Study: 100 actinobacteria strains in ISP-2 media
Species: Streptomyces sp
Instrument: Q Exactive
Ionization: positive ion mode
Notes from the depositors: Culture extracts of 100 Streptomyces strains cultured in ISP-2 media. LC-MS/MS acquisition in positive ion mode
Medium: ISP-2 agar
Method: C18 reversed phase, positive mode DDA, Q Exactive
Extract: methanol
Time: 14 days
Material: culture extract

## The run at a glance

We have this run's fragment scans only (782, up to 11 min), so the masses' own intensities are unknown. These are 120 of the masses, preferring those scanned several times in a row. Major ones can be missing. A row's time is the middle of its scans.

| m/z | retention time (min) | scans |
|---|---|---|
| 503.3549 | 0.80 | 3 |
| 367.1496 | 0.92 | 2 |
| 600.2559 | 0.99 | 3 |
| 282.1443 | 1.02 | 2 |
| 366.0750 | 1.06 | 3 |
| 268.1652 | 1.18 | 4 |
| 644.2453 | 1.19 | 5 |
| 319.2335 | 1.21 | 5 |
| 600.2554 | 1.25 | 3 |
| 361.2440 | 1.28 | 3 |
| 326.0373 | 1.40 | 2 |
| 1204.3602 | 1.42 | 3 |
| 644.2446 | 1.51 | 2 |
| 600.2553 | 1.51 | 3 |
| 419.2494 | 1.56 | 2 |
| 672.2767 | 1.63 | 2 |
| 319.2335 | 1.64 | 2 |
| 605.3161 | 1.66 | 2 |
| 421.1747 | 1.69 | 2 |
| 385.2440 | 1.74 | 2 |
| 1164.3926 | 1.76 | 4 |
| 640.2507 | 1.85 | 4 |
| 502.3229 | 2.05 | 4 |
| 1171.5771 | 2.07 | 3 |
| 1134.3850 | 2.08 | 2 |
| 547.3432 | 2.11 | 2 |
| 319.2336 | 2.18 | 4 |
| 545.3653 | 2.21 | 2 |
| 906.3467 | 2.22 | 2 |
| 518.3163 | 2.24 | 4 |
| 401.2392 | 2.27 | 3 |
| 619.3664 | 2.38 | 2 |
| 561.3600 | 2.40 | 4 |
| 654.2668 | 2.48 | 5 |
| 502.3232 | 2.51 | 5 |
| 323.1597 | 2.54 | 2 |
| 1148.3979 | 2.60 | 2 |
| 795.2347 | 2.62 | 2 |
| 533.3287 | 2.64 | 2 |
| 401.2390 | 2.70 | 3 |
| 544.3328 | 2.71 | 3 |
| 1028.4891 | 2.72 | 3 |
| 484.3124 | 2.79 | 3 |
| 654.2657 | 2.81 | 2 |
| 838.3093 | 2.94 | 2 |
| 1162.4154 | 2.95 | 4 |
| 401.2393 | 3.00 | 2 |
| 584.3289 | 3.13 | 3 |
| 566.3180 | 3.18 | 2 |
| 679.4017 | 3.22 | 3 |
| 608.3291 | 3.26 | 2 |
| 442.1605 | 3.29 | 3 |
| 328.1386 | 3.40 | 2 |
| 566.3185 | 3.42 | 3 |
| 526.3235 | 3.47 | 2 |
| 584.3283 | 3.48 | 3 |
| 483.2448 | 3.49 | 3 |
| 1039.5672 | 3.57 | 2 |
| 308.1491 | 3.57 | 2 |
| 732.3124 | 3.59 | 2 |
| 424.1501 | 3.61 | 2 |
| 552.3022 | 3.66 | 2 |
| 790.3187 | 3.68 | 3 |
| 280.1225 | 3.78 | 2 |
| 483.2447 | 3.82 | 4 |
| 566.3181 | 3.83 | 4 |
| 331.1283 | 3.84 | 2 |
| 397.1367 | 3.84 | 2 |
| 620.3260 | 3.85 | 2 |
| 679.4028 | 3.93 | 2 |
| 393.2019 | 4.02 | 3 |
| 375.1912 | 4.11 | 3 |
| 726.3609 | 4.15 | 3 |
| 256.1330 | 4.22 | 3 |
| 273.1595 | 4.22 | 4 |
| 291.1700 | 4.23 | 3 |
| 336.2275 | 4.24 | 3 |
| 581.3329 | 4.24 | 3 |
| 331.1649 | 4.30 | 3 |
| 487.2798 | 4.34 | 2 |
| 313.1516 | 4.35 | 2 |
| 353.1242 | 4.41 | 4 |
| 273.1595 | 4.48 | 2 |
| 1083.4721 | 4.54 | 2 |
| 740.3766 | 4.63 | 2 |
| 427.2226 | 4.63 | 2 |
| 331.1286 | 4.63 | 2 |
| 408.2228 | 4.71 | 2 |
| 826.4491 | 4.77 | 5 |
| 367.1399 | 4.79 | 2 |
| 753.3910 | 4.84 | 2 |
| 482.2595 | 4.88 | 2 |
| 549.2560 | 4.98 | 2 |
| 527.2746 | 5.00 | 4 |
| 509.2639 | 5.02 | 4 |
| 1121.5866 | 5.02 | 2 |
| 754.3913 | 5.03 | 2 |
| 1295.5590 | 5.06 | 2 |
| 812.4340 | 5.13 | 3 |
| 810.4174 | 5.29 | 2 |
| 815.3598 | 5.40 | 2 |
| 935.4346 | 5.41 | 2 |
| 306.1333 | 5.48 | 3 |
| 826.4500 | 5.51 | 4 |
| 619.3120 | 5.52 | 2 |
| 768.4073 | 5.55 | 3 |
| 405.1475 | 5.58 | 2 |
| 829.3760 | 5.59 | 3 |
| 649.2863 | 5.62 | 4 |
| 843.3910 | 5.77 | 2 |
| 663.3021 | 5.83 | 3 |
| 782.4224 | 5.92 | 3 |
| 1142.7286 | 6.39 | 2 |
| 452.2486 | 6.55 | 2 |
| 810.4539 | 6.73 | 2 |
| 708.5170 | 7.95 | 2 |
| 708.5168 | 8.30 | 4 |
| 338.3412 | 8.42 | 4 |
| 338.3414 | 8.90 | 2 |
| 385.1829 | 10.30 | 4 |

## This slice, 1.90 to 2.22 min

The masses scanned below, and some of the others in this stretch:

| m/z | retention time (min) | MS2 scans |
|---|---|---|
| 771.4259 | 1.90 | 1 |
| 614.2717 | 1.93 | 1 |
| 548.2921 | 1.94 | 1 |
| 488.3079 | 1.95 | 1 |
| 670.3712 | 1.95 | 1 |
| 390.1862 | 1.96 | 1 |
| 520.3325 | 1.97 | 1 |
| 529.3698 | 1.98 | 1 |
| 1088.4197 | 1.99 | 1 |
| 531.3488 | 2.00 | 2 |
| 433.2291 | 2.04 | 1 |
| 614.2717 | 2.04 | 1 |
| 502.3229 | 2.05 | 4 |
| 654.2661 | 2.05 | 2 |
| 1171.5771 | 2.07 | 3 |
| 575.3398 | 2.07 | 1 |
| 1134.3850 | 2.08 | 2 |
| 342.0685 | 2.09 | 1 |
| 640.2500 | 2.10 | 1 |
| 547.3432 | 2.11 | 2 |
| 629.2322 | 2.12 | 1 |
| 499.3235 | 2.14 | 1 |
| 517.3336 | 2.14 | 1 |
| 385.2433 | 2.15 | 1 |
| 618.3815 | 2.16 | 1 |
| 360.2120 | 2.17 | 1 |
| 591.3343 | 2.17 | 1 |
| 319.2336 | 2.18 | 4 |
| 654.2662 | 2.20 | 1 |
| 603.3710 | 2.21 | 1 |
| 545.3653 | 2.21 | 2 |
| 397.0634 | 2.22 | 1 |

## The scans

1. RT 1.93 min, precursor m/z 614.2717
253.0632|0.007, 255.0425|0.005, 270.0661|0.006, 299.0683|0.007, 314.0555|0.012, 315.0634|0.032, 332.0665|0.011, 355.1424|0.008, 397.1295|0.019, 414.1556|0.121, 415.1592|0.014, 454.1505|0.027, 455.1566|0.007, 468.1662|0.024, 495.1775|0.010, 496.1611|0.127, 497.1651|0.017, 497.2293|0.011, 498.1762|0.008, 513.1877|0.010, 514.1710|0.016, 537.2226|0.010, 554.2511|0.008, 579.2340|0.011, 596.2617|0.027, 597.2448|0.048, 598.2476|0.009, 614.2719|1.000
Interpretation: Precursor loses NH3 to 597.2448, H2O to 596.2617. Formula: undetermined. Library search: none.

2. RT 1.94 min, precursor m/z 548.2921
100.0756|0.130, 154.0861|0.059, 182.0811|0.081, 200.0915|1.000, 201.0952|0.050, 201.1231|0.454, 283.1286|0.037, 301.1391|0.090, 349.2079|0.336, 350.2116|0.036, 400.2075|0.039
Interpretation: C23H42N5O10+; most likely C23H41N5O10 as [M+H]+. No structure assigned. A better scan would help confirm this. (p = 0.85).
Peaks: 100.0756 = C5H10NO+; 154.0861 = C8H12NO2+; 182.0811 = C9H12NO3+; 200.0915 = C9H14NO4+; 301.1391 = C13H21N2O6+; 349.2079 = C14H29N4O6+

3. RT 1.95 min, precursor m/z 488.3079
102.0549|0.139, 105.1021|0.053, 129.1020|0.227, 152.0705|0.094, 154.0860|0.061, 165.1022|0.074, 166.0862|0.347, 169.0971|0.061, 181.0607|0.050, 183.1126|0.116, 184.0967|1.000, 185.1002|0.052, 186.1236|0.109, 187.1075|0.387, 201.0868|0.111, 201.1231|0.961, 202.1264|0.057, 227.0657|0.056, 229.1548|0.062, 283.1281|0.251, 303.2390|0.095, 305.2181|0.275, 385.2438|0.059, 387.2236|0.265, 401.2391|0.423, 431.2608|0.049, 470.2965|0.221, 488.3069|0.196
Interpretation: C22H42N5O7+; most likely C22H41N5O7 as [M+H]+. No structure assigned. (p = 0.86).
Structure candidates for C22H41N5O7 [M+H]+, most likely first: NCCCCN(O)C(=O)CCC(=O)NCCCCCN(O)C(=O)CCC(=O)NCCCCC=O (in silico) (0.15); something else (0.85)
Peaks: 102.0549 = C4H8NO2+; 105.1021 = C4H13N2O+; 129.1020 = C6H13N2O+; 152.0705 = C8H10NO2+; 154.0860 = C8H12NO2+; 165.1022 = C9H13N2O+; 166.0862 = C9H12NO2+; 169.0971 = C8H13N2O2+; 181.0607 = C8H9N2O3+; 183.1126 = C9H15N2O2+; 184.0967 = C9H14NO3+; 186.1236 = C8H16N3O2+; 187.1075 = C8H15N2O3+; 201.0868 = C8H13N2O4+; 227.0657 = C9H11N2O5+; 229.1548 = C11H21N2O3+; 283.1281 = C13H19N2O5+; 303.2390 = C14H31N4O3+; 305.2181 = C13H29N4O4+; 385.2438 = C18H33N4O5+; 387.2236 = C17H31N4O6+; 401.2391 = C18H33N4O6+ (C4H9NO lost); 470.2965 = C22H40N5O6+ (H2O lost); 488.3069 = C22H42N5O7+ (precursor)

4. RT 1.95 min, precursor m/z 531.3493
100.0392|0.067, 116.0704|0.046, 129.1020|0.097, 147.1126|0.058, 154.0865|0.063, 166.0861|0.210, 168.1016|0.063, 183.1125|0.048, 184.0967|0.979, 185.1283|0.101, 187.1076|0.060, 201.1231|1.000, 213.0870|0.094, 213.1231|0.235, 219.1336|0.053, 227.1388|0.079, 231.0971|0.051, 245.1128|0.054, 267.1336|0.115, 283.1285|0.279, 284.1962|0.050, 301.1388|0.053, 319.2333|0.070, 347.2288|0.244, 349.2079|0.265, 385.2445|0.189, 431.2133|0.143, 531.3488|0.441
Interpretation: C24H47N6O7+; most likely C24H46N6O7 as [M+H]+. No structure assigned. A better scan would help confirm this. (p = 0.89).
Peaks: 100.0392 = C4H6NO2+; 116.0704 = C5H10NO2+; 129.1020 = C6H13N2O+; 147.1126 = C6H15N2O2+; 154.0865 = C8H12NO2+; 166.0861 = C9H12NO2+; 168.1016 = C9H14NO2+; 183.1125 = C9H15N2O2+; 184.0967 = C9H14NO3+; 185.1283 = C9H17N2O2+; 187.1076 = C8H15N2O3+; 213.0870 = C9H13N2O4+; 213.1231 = C10H17N2O3+; 219.1336 = C9H19N2O4+; 227.1388 = C11H19N2O3+; 231.0971 = C9H15N2O5+; 245.1128 = C10H17N2O5+; 267.1336 = C13H19N2O4+; 283.1285 = C13H19N2O5+; 284.1962 = C14H26N3O3+; 301.1388 = C13H21N2O6+; 319.2333 = C14H31N4O4+; 347.2288 = C15H31N4O5+; 349.2079 = C14H29N4O6+; 385.2445 = C18H33N4O5+; 531.3488 = C24H47N6O7+ (precursor)

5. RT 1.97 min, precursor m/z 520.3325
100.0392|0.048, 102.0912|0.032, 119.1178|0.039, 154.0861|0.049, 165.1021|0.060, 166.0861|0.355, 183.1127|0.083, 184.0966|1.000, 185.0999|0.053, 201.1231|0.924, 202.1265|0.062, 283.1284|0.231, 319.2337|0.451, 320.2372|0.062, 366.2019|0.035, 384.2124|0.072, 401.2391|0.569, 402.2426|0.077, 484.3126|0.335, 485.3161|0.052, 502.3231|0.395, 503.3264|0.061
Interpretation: C23H46N5O8+; most likely C23H45N5O8 as [M+H]+. No structure assigned. (p = 0.98). Likely class: Fatty Acyls.
Peaks: 100.0392 = C4H6NO2+; 154.0861 = C8H12NO2+; 165.1021 = C9H13N2O+; 166.0861 = C9H12NO2+; 183.1127 = C9H15N2O2+; 184.0966 = C9H14NO3+; 283.1284 = C13H19N2O5+; 319.2337 = C14H31N4O4+; 401.2391 = C18H33N4O6+; 484.3126 = C23H42N5O6+ (2 H2O lost); 502.3231 = C23H44N5O7+ (H2O lost)

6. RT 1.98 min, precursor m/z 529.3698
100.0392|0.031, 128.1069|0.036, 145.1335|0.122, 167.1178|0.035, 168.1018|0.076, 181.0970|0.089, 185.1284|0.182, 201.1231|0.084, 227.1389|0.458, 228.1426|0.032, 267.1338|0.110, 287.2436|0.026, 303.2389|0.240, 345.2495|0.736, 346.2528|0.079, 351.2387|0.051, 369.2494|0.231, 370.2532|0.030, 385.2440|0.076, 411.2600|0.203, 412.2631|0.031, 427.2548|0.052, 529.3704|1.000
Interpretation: C25H49N6O6+; most likely C25H48N6O6 as [M+H]+. No structure assigned. (p = 0.98).
Structure candidates for C25H48N6O6 [M+H]+, most likely first: CC(=O)NCCCCCNC(=O)CCC(=O)NCCCCCNC(=O)CCC(=O)N(O)CCCCCN (in silico) (0.05); CC(=O)NCCCCCNC(=O)CCC(=O)N(O)CCCCCNC(=O)CCC(=O)NCCCCCN (in silico) (0.04); CC(=O)NCCCCCNC(=O)CCC(=O)NCCCCCNC(=O)CCC(=O)NCCCCCNO (0.03); something else (0.88)
Peaks: 100.0392 = C4H6NO2+; 128.1069 = C7H14NO+; 145.1335 = C7H17N2O+; 167.1178 = C9H15N2O+; 168.1018 = C9H14NO2+; 181.0970 = C9H13N2O2+; 185.1284 = C9H17N2O2+; 227.1389 = C11H19N2O3+; 267.1338 = C13H19N2O4+; 303.2389 = C14H31N4O3+; 345.2495 = C16H33N4O4+; 351.2387 = C18H31N4O3+; 369.2494 = C18H33N4O4+; 385.2440 = C18H33N4O5+; 411.2600 = C20H35N4O5+; 427.2548 = C20H35N4O6+; 529.3704 = C25H49N6O6+ (precursor)

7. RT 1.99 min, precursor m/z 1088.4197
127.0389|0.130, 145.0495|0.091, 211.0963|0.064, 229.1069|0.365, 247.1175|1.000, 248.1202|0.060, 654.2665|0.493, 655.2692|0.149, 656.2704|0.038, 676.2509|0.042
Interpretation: By mass alone: 145.0495 C6H9O4+, 127.0389 C6H7O3+. Formula: undetermined. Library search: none.

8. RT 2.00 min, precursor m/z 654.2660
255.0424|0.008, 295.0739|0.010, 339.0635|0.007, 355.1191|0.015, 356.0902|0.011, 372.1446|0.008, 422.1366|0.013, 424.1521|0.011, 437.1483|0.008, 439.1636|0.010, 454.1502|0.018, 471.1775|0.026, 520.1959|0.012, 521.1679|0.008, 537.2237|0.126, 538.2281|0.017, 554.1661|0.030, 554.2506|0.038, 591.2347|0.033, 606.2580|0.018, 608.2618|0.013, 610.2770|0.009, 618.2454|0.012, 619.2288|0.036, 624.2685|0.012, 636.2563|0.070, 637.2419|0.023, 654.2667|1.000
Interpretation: Precursor loses H2O to 636.2563, H2O + NH3 to 619.2288, CH2O2 to 608.2618. Tentative formulas, best first: C34H44N3O6S2+ 0.15. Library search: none.

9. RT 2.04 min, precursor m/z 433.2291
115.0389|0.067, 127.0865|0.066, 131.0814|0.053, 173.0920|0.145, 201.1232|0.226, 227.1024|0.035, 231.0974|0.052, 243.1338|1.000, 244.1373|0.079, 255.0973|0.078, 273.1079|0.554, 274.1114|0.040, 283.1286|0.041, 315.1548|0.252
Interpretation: C18H33N4O8+; most likely C18H32N4O8 as [M+H]+. No structure assigned. (p = 0.84).
Structure candidates for C18H32N4O8 [M+H]+, most likely first: CC(=O)N(O)CCCCCNC(=O)CCC(=O)N(O)CCCNC(=O)CCC(=O)O (in silico) (0.11); CC(=O)NC(CCCN(O)C(=O)CCC(=O)NCCCCCN(O)C(C)=O)C(=O)O (in silico) (0.05); CC(=O)NCCCCCN(O)C(=O)CCC(=O)NCCCN(O)C(=O)CCC(=O)O (in silico) (0.05); something else (0.79)
Peaks: 115.0389 = C5H7O3+; 127.0865 = C6H11N2O+; 131.0814 = C5H11N2O2+; 173.0920 = C7H13N2O3+; 231.0974 = C9H15N2O5+; 243.1338 = C11H19N2O4+; 255.0973 = C11H15N2O5+; 273.1079 = C11H17N2O6+; 283.1286 = C13H19N2O5+; 315.1548 = C14H23N2O6+

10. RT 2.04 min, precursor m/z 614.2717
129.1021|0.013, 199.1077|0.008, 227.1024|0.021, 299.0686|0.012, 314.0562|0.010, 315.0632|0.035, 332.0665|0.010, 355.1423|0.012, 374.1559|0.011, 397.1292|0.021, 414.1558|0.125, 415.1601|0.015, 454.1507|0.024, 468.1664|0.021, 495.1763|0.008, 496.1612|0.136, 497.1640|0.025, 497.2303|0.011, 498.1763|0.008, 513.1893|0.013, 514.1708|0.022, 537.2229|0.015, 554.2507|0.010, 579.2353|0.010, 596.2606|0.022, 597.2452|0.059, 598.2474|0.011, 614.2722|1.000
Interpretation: Precursor loses NH3 to 597.2452, H2O to 596.2606. By mass alone: 129.1021 C6H13N2O+. Tentative formulas, best first: C32H36N7O6+ 0.09. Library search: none.

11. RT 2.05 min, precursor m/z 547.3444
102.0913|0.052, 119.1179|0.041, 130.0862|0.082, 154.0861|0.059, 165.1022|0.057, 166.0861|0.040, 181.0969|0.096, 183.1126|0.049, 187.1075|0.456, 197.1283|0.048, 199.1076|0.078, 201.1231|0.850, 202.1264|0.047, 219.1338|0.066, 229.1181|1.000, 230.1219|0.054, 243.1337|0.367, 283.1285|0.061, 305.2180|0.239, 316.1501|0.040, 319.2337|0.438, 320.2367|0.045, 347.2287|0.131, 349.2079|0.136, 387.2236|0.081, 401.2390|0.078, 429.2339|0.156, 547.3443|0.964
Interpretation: C24H47N6O8+; most likely C24H46N6O8 as [M+H]+. No structure assigned. (p = 0.99). Likely class: Fatty Acyls.
Structure candidates for C24H46N6O8 [M+H]+, most likely first: CC(=O)N(O)CCCCN=C(O)CCC(=O)N(O)CCCCCN=C(O)CCC(=O)N(O)CCCCCN (0.09); NCCCCCN(O)C(=O)CCC(=O)NCCCCCN(O)C(=O)CCC(=O)NCCCCCN(O)C=O (0.06); CC(=O)N(O)CCCCCNC(=O)CCC(=O)N(O)CCCCCNC(=O)CCC(=O)N(O)CCCCN (0.03); something else (0.82)
Peaks: 102.0913 = C5H12NO+; 119.1179 = C5H15N2O+; 130.0862 = C6H12NO2+; 154.0861 = C8H12NO2+; 165.1022 = C9H13N2O+; 181.0969 = C9H13N2O2+; 183.1126 = C9H15N2O2+; 187.1075 = C8H15N2O3+; 197.1283 = C10H17N2O2+; 199.1076 = C9H15N2O3+; 219.1338 = C9H19N2O4+; 229.1181 = C10H17N2O4+; 243.1337 = C11H19N2O4+; 283.1285 = C13H19N2O5+; 305.2180 = C13H29N4O4+; 319.2337 = C14H31N4O4+; 347.2287 = C15H31N4O5+; 349.2079 = C14H29N4O6+; 387.2236 = C17H31N4O6+; 401.2390 = C18H33N4O6+; 429.2339 = C19H33N4O7+; 547.3443 = C24H47N6O8+ (precursor)

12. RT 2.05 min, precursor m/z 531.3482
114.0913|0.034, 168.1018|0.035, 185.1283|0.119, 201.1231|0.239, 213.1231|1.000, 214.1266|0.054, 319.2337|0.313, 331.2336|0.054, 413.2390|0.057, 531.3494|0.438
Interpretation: Level 3: related to the [M+H]+ ion of deferoxamine, CC(=O)N(O)CCCCCNC(=O)CCC(=O)N(O)CCCCCNC(=O)CCC(=O)N(O)CCCCCN, with -CH2O (-30.0106 Da). (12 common, 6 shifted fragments) Formula C24H46N6O7, [M+H]+. The link is tentative.
Peaks: 114.0913 = C6H12NO+; 168.1018 = C9H14NO2+; 213.1231 = C10H17N2O3+; 319.2337 = C14H31N4O4+; 331.2336 = C15H31N4O4+; 531.3494 = C24H47N6O7+ (precursor)

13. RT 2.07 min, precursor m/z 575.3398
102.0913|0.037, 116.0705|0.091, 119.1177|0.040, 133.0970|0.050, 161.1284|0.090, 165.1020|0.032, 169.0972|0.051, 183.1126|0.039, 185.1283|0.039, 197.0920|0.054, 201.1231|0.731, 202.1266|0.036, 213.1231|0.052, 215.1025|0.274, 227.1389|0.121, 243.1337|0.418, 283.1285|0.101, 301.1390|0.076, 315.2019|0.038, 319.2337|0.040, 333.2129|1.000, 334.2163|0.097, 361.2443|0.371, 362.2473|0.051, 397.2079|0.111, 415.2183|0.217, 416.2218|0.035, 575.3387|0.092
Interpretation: C25H47N6O9+; most likely C25H46N6O9 as [M+H]+. No structure assigned. (p = 0.93).
Peaks: 116.0705 = C5H10NO2+; 133.0970 = C5H13N2O2+; 161.1284 = C7H17N2O2+; 169.0972 = C8H13N2O2+; 197.0920 = C9H13N2O3+; 213.1231 = C10H17N2O3+; 215.1025 = C9H15N2O4+; 227.1389 = C11H19N2O3+; 243.1337 = C11H19N2O4+; 283.1285 = C13H19N2O5+; 301.1390 = C13H21N2O6+; 319.2337 = C14H31N4O4+; 333.2129 = C14H29N4O5+; 361.2443 = C16H33N4O5+; 397.2079 = C18H29N4O6+; 415.2183 = C18H31N4O7+; 575.3387 = C25H47N6O9+ (precursor)

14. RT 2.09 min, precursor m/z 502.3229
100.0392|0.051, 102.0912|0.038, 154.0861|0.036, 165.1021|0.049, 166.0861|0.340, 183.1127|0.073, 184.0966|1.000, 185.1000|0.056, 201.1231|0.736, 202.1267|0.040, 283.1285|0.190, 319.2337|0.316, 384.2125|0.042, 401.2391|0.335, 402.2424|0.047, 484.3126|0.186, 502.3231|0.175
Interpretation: Likely NCCCCCN(O)C(=O)CCC(=O)NCCCCCN(O)C(=O)CCC(=O)NCCCCC=O (C23H43N5O7, [M+H]+). (p = 0.71). Likely class: Fatty Acyls.
Structure candidates for C23H43N5O7 [M+H]+, most likely first: NCCCCCN(O)C(=O)CCC(=O)NCCCCCN(O)C(=O)CCC(=O)NCCCCC=O (0.71); something else (0.29)
Peaks: 100.0392 = C4H6NO2+; 165.1021 = C9H13N2O+; 166.0861 = C9H12NO2+; 183.1127 = C9H15N2O2+; 184.0966 = C9H14NO3+ from *C(=O)CCC(=O)NCCCCC=O; 283.1285 = C13H19N2O5+; 319.2337 = C14H31N4O4+ from *N(O)CCCCCNC(=O)CCC(=O)N(O)CCCCCN; 384.2125 = C18H30N3O6+ from *C(=O)CCC(=O)NCCCCCN(O)C(=O)CCC(=O)NCCCCC=O; 401.2391 = C18H33N4O6+ from *C(=O)CCC(=O)N(O)CCCCCNC(=O)CCC(=O)N(O)CCCCCN; 484.3126 = C23H42N5O6+ (H2O lost); 502.3231 = C23H44N5O7+ (precursor)

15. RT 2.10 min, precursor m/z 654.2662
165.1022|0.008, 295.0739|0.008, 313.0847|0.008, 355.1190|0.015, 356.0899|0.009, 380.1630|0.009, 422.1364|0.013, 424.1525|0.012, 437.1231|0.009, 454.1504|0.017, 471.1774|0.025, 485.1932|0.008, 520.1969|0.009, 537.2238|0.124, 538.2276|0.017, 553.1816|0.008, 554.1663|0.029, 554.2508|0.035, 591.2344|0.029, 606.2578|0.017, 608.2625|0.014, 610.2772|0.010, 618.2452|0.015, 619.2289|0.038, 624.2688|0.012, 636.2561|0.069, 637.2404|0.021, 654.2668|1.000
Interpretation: Precursor loses NH3 to 637.2404, H2O to 636.2561, H2O + NH3 to 619.2289, 2 H2O to 618.2452. Tentative formulas, best first: C31H37FN7O8+ 0.60; C34H36N7O7+ 0.31; C34H44N3O6S2+ 0.09. If C31H37FN7O8+: assigned product ions: 637.2404 C31H34FN6O8+, 636.2561 C31H35FN7O7+, 619.2289 C31H32FN6O7+, 618.2452 C31H33FN7O6+, 610.2772 C30H37FN7O6+, 608.2625 C30H35FN7O6+, 591.2344 C30H32FN6O6+, 554.1663 C26H25FN5O8+, 437.1231 C24H21O8+, 424.1525 C20H19FN7O3+, 356.0899 C15H11FN7O3+, 295.0739 C14H8FN6O+, 165.1022 C9H13N2O+. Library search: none.

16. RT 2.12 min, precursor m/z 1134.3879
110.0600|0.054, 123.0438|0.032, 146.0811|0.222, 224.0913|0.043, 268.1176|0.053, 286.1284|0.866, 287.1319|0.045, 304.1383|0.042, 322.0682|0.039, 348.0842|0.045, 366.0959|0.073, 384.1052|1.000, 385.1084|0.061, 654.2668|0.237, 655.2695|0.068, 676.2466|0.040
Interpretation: By mass alone: 146.0811 C6H12NO3+, 110.0600 C6H8NO+. Formula: undetermined. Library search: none.

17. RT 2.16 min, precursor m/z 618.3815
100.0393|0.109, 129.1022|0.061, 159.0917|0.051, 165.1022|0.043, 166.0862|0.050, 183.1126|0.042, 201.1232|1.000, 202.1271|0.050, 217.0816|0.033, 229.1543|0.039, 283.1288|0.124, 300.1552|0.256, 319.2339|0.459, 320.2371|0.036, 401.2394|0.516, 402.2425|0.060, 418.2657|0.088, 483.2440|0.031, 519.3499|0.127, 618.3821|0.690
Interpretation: C27H52N7O9+; most likely C27H51N7O9 as [M+H]+. No structure assigned. (p = 0.99).
Structure candidates for C27H51N7O9 [M+H]+, most likely first: NCCCCCN(O)C(=O)CCC(=O)NCCCCCN(O)C(=O)CCC(=O)NCCCCCN(O)C(=O)CCC(N)=O (in silico) (0.13); something else (0.87)
Peaks: 100.0393 = C4H6NO2+; 129.1022 = C6H13N2O+; 159.0917 = C10H11N2+; 165.1022 = C9H13N2O+; 166.0862 = C9H12NO2+; 183.1126 = C9H15N2O2+; 283.1288 = C13H19N2O5+; 300.1552 = C13H22N3O5+; 319.2339 = C14H31N4O4+; 401.2394 = C18H33N4O6+; 418.2657 = C18H36N5O6+; 519.3499 = C23H47N6O7+ (C4H5NO2 lost); 618.3821 = C27H52N7O9+ (precursor)

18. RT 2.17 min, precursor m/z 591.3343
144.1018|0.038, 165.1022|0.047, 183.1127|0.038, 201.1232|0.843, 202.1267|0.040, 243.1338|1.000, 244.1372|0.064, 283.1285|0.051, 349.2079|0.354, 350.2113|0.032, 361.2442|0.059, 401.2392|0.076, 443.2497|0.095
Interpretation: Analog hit: a known compound | CC(=O)N(O)CCCCNC(=O)CCC(=O)N(O)CCCCCNC(=O)CCC(=O)N(O)CCCCCN | [M+H]+ | delta +43.9898 | +CO2. (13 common, 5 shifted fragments) Likely C25H46N6O10, observed as [M+H]+. Most simply a carboxyl group added, position undetermined. Treat the relationship as a lead only.
Peaks: 144.1018 = C7H14NO2+; 165.1022 = C9H13N2O+; 183.1127 = C9H15N2O2+; 243.1338 = C11H19N2O4+; 283.1285 = C13H19N2O5+; 349.2079 = C14H29N4O6+; 361.2442 = C16H33N4O5+; 401.2392 = C18H33N4O6+

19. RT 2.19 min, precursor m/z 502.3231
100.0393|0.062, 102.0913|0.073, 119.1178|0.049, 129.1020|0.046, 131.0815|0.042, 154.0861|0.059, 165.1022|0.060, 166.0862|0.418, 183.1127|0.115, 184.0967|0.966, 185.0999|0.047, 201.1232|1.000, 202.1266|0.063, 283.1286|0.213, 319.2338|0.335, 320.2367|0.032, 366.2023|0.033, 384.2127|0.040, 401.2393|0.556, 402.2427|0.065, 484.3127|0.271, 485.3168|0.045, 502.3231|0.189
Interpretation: Likely NCCCCCN(O)C(=O)CCC(=O)NCCCCCN(O)C(=O)CCC(=O)NCCCCC=O (C23H43N5O7, [M+H]+). (p = 0.71). Likely class: Fatty Acyls.
Structure candidates for C23H43N5O7 [M+H]+, most likely first: NCCCCCN(O)C(=O)CCC(=O)NCCCCCN(O)C(=O)CCC(=O)NCCCCC=O (0.71); something else (0.29)
Peaks: 100.0393 = C4H6NO2+; 102.0913 = C5H12NO+ from *NCCCCC=O; 119.1178 = C5H15N2O+ from *N(O)CCCCCN; 129.1020 = C6H13N2O+; 131.0815 = C5H11N2O2+; 154.0861 = C8H12NO2+; 165.1022 = C9H13N2O+; 166.0862 = C9H12NO2+; 183.1127 = C9H15N2O2+; 184.0967 = C9H14NO3+ from *C(=O)CCC(=O)NCCCCC=O; 283.1286 = C13H19N2O5+; 319.2338 = C14H31N4O4+ from *N(O)CCCCCNC(=O)CCC(=O)N(O)CCCCCN; 384.2127 = C18H30N3O6+ from *C(=O)CCC(=O)NCCCCCN(O)C(=O)CCC(=O)NCCCCC=O; 401.2393 = C18H33N4O6+ from *C(=O)CCC(=O)N(O)CCCCCNC(=O)CCC(=O)N(O)CCCCCN; 484.3127 = C23H42N5O6+ (H2O lost); 502.3231 = C23H44N5O7+ (precursor)

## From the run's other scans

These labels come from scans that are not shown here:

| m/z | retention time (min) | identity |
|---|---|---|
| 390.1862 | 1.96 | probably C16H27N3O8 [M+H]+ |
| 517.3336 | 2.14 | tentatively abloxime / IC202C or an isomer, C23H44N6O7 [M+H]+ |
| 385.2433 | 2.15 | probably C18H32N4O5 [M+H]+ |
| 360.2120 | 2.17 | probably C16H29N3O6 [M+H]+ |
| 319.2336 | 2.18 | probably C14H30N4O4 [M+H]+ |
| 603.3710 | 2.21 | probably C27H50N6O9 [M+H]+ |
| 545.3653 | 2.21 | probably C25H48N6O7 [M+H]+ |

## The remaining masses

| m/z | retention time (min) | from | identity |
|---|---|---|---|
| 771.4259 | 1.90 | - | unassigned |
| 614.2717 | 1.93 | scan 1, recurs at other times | unassigned (perhaps background, or a peak's tail) |
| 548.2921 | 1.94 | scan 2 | probably C23H41N5O10 [M+H]+ |
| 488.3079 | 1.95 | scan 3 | probably C22H41N5O7 [M+H]+ |
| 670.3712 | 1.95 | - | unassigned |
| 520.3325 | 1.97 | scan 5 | probably C23H45N5O8 [M+H]+ |
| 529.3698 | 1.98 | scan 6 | probably C25H48N6O6 [M+H]+ |
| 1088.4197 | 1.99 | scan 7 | unassigned |
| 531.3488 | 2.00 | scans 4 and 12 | probably C24H46N6O7 [M+H]+ |
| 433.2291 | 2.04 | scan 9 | probably C18H32N4O8 [M+H]+ |
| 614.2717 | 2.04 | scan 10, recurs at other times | unassigned (perhaps background, or a peak's tail) |
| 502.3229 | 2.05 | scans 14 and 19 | likely NCCCCCN(O)C(=O)CCC(=O)NCCCCCN(O)C(=O)CCC(=O)NCCCCC=O, C23H43N5O7 [M+H]+ |
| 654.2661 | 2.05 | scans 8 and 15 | unassigned |
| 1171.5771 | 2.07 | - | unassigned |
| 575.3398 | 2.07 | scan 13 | probably C25H46N6O9 [M+H]+ |
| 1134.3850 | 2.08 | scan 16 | unassigned |
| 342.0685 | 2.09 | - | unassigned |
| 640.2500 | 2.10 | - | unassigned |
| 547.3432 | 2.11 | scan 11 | probably C24H46N6O8 [M+H]+ |
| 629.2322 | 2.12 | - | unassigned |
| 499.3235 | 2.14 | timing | probably [M+H-H2O]+ of the molecule that gives 517.3336 (tentatively abloxime / IC202C or an isomer) |
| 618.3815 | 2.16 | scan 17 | probably C27H51N7O9 [M+H]+ |
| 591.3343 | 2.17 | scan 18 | probably C25H46N6O10 [M+H]+ |
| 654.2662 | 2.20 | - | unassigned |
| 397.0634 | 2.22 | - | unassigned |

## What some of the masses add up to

- At 2.14 min, 2 masses probably come from one molecule, tentatively abloxime / IC202C or an isomer (C23H44N6O7): 517.3336 [M+H]+ and 499.3235 [M+H-H2O]+.